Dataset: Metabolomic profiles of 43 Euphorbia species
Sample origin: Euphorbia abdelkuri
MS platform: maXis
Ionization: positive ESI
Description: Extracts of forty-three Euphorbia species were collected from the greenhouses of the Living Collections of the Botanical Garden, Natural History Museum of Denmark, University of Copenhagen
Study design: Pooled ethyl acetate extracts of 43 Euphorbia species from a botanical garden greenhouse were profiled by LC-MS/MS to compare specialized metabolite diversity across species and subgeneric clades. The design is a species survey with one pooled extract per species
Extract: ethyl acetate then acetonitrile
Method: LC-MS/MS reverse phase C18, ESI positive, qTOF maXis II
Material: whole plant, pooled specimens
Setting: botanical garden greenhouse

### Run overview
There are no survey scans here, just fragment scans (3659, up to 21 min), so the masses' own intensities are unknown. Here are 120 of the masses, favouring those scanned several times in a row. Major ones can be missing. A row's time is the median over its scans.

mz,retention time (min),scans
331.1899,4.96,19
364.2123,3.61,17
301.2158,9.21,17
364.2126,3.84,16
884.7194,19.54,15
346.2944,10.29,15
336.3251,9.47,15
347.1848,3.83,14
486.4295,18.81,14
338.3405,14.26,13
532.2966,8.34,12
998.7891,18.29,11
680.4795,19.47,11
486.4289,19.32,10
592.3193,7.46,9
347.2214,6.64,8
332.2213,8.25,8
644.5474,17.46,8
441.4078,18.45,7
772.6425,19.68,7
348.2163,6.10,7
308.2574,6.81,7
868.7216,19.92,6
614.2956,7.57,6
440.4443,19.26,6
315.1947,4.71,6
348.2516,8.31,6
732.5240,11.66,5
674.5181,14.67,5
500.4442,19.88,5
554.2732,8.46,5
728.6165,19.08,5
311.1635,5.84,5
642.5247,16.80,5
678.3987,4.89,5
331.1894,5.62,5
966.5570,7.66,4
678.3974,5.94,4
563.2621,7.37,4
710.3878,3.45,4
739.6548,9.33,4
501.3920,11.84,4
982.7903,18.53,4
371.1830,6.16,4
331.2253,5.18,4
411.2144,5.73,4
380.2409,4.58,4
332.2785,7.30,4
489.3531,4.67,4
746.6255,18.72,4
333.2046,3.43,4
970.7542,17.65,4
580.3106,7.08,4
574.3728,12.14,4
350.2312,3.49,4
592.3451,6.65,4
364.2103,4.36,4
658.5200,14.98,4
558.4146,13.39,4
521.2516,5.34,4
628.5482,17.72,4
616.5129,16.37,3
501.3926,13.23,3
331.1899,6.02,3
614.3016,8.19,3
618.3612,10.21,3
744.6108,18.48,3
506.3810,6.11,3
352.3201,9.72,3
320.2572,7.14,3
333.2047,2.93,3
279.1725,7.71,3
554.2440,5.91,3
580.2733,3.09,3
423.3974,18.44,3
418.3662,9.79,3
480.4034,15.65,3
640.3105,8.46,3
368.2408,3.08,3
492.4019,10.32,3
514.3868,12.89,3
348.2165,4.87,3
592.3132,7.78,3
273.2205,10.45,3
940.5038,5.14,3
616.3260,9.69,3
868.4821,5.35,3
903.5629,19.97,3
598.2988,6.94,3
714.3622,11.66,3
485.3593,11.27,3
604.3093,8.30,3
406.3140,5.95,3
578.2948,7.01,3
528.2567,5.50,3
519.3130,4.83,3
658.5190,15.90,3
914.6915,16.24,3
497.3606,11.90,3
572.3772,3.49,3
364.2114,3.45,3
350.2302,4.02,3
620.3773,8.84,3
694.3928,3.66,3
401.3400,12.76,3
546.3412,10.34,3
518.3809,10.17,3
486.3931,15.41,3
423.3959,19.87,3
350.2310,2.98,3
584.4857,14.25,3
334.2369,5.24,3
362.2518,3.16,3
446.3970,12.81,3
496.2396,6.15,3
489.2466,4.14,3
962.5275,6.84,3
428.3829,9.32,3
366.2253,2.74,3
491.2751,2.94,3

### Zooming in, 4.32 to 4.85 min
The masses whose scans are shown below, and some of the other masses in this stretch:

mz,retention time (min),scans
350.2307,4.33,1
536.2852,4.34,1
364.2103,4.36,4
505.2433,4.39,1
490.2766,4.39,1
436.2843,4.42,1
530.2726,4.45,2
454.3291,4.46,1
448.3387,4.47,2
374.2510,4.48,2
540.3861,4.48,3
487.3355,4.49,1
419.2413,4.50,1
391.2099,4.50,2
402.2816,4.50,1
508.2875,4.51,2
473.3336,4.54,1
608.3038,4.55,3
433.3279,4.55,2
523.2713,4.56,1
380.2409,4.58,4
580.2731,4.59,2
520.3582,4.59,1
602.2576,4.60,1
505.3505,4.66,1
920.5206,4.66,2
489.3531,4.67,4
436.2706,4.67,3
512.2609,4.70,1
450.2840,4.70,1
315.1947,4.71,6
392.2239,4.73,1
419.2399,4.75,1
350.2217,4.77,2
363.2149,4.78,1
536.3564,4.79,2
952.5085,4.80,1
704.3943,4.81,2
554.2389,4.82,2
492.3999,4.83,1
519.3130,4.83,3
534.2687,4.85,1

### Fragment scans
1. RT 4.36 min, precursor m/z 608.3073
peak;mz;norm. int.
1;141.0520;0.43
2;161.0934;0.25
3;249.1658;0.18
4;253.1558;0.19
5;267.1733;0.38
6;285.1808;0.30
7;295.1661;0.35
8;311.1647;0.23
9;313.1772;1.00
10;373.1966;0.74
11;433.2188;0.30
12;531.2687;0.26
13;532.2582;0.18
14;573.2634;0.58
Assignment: Ion formula C31H46NO11+; adduct and structure open. Likely class: Prenol lipids.
Fragment ions:
573.2634: C31H41O10+ loss of H2O + NH3
433.2188: C24H33O7+ loss of C7H13NO4
313.1772: C20H25O3+
311.1647: C23H21N+•
295.1661: C20H23O2+
267.1733: C19H23O+
253.1558: C18H21O+

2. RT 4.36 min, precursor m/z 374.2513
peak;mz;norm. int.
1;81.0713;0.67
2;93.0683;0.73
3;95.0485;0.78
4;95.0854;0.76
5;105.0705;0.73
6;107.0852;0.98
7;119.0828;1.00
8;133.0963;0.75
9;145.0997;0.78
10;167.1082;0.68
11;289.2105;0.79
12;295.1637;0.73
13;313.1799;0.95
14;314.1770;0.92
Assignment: Best ion formula, uncertain: C19H36NO6+.

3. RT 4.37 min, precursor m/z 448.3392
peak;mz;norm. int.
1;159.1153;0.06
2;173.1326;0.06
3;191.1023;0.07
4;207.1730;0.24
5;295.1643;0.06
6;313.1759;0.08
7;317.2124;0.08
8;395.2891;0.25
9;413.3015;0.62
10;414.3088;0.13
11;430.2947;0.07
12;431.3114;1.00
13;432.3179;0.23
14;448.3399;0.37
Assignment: C27H46NO4+; most likely C27H42O4 as [M+NH4]+. No structure assigned.
Fragment ions:
448.3399: C27H46NO4+ precursor
431.3114: C27H43O4+ loss of NH3
414.3088: C27H42O3+•
413.3015: C27H41O3+ loss of H2O + NH3
207.1730: C14H23O+
159.1153: C12H15+

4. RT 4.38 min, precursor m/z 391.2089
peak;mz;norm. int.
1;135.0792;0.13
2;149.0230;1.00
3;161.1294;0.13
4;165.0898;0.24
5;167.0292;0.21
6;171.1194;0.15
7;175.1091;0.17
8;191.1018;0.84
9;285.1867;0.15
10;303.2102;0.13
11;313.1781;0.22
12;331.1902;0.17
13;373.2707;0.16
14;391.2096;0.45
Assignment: Ion formula C22H31O6+; adduct and structure open.

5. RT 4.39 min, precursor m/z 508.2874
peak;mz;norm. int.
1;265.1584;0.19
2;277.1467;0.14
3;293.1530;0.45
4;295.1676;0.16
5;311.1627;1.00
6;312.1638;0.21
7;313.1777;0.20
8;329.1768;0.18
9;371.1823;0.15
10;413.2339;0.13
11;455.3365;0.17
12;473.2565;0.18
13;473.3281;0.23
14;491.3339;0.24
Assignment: Best ion formula, uncertain: C27H42NO8+. This ion alone may not settle the call. Much of the strong signal is not assigned to this ion.

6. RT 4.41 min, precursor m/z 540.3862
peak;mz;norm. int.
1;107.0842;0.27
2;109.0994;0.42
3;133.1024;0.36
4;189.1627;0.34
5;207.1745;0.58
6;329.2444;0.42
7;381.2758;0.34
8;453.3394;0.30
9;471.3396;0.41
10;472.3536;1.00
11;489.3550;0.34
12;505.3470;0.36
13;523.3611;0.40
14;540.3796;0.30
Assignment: Mass differences fit H2O + NH3 to 505.3470. Fragments with one fitting formula: 107.0842 C8H11+.

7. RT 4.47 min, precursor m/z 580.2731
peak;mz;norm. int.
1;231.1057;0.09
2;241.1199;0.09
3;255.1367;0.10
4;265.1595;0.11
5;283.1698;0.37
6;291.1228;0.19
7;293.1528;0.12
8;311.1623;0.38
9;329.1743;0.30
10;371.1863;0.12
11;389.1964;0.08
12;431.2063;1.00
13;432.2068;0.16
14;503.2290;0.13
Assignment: Ion formula C29H42NO11+; adduct and structure open. Likely class: Prenol lipids.
Fragment ions:
431.2063: C27H29NO4+•
311.1623: C20H23O3+
293.1528: C20H21O2+
291.1228: C19H17NO2+•
255.1367: C17H19O2+
241.1199: C16H17O2+

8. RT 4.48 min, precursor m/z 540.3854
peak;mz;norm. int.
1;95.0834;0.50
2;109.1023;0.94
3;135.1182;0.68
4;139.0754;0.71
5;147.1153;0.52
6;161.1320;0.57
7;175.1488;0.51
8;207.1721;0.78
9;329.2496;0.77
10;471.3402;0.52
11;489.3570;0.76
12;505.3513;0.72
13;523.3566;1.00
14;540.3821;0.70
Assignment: Mass differences fit NH3 to 523.3566. Fragments with one fitting formula: 161.1320 C12H17+, 147.1153 C11H15+.

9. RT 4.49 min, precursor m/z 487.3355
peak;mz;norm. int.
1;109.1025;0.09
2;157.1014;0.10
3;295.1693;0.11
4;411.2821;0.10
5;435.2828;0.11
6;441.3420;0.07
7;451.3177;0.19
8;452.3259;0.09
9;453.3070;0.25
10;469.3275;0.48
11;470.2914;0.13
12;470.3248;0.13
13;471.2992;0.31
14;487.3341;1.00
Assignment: Unknown.

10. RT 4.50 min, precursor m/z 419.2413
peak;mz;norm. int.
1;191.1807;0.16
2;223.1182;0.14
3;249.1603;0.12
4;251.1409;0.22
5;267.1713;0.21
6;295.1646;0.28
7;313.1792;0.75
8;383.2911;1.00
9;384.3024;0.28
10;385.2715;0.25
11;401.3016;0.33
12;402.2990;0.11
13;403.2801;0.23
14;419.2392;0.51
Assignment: Best ion formula, uncertain: C24H35O6+. Much of the strong signal is not assigned to this ion.

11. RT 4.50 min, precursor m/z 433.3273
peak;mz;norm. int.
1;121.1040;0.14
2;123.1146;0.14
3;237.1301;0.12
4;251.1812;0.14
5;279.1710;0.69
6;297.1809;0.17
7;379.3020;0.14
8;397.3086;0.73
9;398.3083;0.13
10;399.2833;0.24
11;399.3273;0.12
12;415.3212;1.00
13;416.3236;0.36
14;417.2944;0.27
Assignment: No annotation.

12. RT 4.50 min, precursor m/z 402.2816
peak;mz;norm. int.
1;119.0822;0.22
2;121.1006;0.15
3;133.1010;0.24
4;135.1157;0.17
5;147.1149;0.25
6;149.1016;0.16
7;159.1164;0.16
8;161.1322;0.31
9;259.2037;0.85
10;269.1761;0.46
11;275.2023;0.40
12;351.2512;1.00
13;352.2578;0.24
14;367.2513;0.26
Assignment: Ion formula C21H40NO6+; adduct and structure open.
Fragment ions:
269.1761: C18H23NO+•
259.2037: C18H27O+
161.1322: C12H17+
159.1164: C12H15+
147.1149: C11H15+
135.1157: C10H15+
133.1010: C10H13+

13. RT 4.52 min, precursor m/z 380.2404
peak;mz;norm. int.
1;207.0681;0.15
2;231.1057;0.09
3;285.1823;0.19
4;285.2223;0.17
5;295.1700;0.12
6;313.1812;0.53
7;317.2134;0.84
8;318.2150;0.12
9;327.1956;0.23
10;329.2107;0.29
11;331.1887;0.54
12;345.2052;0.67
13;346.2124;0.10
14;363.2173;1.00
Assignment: Unassigned.

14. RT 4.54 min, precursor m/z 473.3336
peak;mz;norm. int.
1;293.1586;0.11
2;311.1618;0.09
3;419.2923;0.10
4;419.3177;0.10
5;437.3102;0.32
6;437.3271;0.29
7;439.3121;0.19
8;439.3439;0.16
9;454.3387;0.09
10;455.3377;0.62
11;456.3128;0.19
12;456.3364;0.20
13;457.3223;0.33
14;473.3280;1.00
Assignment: Mass differences fit H2S to 439.3439.

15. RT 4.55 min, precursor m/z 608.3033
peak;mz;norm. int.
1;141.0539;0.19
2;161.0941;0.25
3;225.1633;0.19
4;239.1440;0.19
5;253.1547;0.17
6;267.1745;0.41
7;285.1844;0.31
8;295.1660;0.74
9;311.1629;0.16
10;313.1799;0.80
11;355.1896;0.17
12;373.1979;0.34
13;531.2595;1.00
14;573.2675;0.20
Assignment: Ion formula C31H46NO11+; adduct and structure open. Likely class: Prenol lipids.
Fragment ions:
573.2675: C31H41O10+ loss of H2O + NH3
373.1979: C22H29O5+
355.1896: C22H27O4+
313.1799: C23H23N+•
311.1629: C20H23O3+
295.1660: C20H23O2+
225.1633: C17H21+
161.0941: C11H13O+
141.0539: C7H9O3+

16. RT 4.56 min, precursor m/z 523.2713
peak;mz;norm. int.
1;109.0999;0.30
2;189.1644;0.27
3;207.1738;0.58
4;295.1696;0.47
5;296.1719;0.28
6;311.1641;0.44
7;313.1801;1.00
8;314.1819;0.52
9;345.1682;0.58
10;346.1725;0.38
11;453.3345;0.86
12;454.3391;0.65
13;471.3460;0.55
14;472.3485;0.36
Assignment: Fragments with one fitting formula: 109.0999 C8H13+.

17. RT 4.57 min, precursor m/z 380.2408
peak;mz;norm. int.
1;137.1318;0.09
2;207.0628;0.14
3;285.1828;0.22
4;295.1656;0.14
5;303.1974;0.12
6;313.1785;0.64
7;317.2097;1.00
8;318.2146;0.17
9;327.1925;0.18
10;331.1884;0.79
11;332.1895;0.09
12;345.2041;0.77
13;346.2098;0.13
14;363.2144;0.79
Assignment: Ion formula C21H34NO5+; adduct and structure open.
Fragment ions:
363.2144: C21H31O5+ loss of NH3
345.2041: C21H29O4+ loss of H2O + NH3
331.1884: C20H27O4+
327.1925: C21H27O3+ loss of 2 H2O + NH3
317.2097: C20H29O3+ loss of CH5NO2
313.1785: C20H25O3+
285.1828: C19H25O2+
207.0628: C11H11O4+ loss of C10H23NO
137.1318: C10H17+

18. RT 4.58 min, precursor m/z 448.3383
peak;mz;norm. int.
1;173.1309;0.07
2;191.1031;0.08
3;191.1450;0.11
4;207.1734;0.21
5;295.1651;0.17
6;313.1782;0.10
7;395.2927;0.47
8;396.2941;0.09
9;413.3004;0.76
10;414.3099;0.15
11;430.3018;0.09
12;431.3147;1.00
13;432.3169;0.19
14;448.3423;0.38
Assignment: C27H46NO4+; most likely C27H42O4 as [M+NH4]+. No structure assigned.
Fragment ions:
448.3423: C27H46NO4+ precursor
431.3147: C27H43O4+ loss of NH3
414.3099: C27H42O3+•
413.3004: C27H41O3+ loss of H2O + NH3
395.2927: C27H39O2+ loss of 2 H2O + NH3
207.1734: C14H23O+
173.1309: C13H17+

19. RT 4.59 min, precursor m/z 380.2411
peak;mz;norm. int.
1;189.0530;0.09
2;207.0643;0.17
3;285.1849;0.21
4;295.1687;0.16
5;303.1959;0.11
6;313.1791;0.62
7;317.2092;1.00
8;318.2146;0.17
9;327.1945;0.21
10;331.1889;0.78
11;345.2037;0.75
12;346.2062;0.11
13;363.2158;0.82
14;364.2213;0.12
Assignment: C21H34NO5+; most likely C21H30O5 as [M+NH4]+. No structure assigned.
Fragment ions:
363.2158: C21H31O5+ loss of NH3
345.2037: C21H29O4+ loss of H2O + NH3
331.1889: C20H27O4+
327.1945: C21H27O3+ loss of 2 H2O + NH3
317.2092: C20H29O3+ loss of CH5NO2
313.1791: C20H25O3+
295.1687: C20H23O2+
207.0643: C11H11O4+ loss of C10H23NO
189.0530: C11H9O3+

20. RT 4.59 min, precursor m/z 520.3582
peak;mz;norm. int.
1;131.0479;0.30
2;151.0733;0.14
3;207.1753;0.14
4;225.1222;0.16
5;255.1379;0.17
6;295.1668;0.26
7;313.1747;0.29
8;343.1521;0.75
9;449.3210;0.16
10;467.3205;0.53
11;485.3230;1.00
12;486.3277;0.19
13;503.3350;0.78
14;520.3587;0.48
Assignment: No annotation.

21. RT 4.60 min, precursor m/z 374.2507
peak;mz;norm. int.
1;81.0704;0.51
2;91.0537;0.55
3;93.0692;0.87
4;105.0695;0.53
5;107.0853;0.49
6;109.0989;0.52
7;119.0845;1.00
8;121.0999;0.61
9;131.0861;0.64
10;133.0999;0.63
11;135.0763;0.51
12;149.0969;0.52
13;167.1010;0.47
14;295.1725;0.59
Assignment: Ion formula C19H36NO6+; adduct and structure open. A better scan would help confirm this.

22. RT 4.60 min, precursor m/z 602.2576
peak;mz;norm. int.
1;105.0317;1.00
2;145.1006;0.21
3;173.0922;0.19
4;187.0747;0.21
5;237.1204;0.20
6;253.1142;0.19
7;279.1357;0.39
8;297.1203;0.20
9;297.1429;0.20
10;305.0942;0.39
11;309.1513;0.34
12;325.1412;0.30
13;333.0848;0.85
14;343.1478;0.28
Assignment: Fragments with one fitting formula: 145.1006 C11H13+.

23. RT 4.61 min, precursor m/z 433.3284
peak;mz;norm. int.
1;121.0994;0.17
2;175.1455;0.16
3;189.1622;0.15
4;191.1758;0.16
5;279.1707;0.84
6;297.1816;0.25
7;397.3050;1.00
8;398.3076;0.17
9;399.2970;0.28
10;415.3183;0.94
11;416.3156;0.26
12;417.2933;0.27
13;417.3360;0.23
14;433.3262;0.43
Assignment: Best ion formula, uncertain: C27H45O4+. This spectrum alone may not be enough to confirm it.

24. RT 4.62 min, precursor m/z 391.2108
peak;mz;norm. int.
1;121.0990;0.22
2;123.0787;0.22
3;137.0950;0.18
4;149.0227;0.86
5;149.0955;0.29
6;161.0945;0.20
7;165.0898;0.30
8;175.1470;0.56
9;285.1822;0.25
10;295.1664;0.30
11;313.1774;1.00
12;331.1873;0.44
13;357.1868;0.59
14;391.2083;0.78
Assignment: Fragments with one fitting formula: 149.0955 C10H13O+, 137.0950 C9H13O+.

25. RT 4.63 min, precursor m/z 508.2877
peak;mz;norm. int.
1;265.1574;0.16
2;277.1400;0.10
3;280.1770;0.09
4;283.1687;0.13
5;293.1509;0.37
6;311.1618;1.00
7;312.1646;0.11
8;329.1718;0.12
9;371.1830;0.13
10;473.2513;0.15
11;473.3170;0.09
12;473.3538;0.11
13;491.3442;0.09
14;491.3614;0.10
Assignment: C27H42NO8+; most likely C27H38O8 as [M+NH4]+. No structure assigned. Much of the strong signal is not assigned to this ion.

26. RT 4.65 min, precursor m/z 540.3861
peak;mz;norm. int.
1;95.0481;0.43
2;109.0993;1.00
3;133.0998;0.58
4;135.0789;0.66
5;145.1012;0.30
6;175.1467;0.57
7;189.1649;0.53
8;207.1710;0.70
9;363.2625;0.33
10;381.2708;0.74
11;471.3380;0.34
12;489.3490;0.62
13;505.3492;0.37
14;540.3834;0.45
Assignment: Best ion formula, uncertain: C30H54NO7+. This spectrum alone may not be enough to confirm it.

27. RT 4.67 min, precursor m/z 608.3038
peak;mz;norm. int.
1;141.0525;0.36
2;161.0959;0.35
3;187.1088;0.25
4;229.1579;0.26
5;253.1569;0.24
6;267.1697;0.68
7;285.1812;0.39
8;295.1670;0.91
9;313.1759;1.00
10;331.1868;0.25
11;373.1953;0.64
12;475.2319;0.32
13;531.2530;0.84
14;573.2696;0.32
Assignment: Ion formula C31H46NO11+; adduct and structure open. Likely class: Prenol lipids.
Fragment ions:
531.2530: C29H39O9+ loss of C2H7NO2
475.2319: C29H33NO5+•
331.1868: C20H27O4+
295.1670: C20H23O2+
253.1569: C18H21O+
229.1579: C16H21O+
161.0959: C11H13O+

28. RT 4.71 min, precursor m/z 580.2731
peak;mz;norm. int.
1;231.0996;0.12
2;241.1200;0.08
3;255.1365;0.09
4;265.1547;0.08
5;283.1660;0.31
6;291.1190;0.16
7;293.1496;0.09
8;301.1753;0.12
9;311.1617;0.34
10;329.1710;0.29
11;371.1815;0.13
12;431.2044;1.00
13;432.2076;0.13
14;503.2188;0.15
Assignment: C29H42NO11+; most likely C29H38O11 as [M+NH4]+. No structure assigned. Likely class: Prenol lipids.
Fragment ions:
431.2044: C24H31O7+ loss of C5H11NO4
371.1815: C22H27O5+
329.1710: C20H25O4+
311.1617: C20H23O3+
255.1365: C17H19O2+
241.1200: C16H17O2+
231.0996: C14H15O3+

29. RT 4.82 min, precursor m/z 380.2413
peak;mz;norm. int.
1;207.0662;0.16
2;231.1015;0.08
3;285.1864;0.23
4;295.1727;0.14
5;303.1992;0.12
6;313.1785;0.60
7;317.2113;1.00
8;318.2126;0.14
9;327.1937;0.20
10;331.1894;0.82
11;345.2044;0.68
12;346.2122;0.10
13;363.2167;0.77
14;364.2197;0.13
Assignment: Ion formula C21H34NO5+; adduct and structure open. This ion alone may not settle the call.

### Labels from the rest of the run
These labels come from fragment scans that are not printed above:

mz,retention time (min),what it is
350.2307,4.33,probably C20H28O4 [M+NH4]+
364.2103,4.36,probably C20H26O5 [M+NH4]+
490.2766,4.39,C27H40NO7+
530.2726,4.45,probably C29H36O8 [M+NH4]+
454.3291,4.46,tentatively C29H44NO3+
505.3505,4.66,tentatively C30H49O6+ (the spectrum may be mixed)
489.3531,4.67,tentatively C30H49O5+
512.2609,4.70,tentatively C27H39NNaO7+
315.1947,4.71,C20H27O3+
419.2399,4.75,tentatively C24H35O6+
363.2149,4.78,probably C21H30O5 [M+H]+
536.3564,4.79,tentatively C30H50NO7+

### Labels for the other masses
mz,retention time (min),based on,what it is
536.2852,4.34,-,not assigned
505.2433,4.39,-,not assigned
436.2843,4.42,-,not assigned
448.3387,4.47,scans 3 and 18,probably C27H42O4 [M+NH4]+
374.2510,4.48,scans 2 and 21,tentatively C19H36NO6+
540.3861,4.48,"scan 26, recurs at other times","tentatively C30H54NO7+ (perhaps background, or a peak's tail)"
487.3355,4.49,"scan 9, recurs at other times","not assigned (perhaps background, or a peak's tail)"
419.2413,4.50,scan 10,tentatively C24H35O6+ (the spectrum may be mixed)
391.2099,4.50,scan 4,probably C22H31O6+
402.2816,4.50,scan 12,C21H40NO6+
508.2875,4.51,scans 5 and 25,probably C27H38O8 [M+NH4]+ (the spectrum may be mixed)
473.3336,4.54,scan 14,not assigned
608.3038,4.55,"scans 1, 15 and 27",C31H46NO11+
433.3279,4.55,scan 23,tentatively C27H45O4+
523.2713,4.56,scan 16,not assigned
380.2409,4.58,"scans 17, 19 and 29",probably C21H30O5 [M+NH4]+
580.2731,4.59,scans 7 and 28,probably C29H38O11 [M+NH4]+
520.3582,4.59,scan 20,not assigned
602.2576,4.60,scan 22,not assigned
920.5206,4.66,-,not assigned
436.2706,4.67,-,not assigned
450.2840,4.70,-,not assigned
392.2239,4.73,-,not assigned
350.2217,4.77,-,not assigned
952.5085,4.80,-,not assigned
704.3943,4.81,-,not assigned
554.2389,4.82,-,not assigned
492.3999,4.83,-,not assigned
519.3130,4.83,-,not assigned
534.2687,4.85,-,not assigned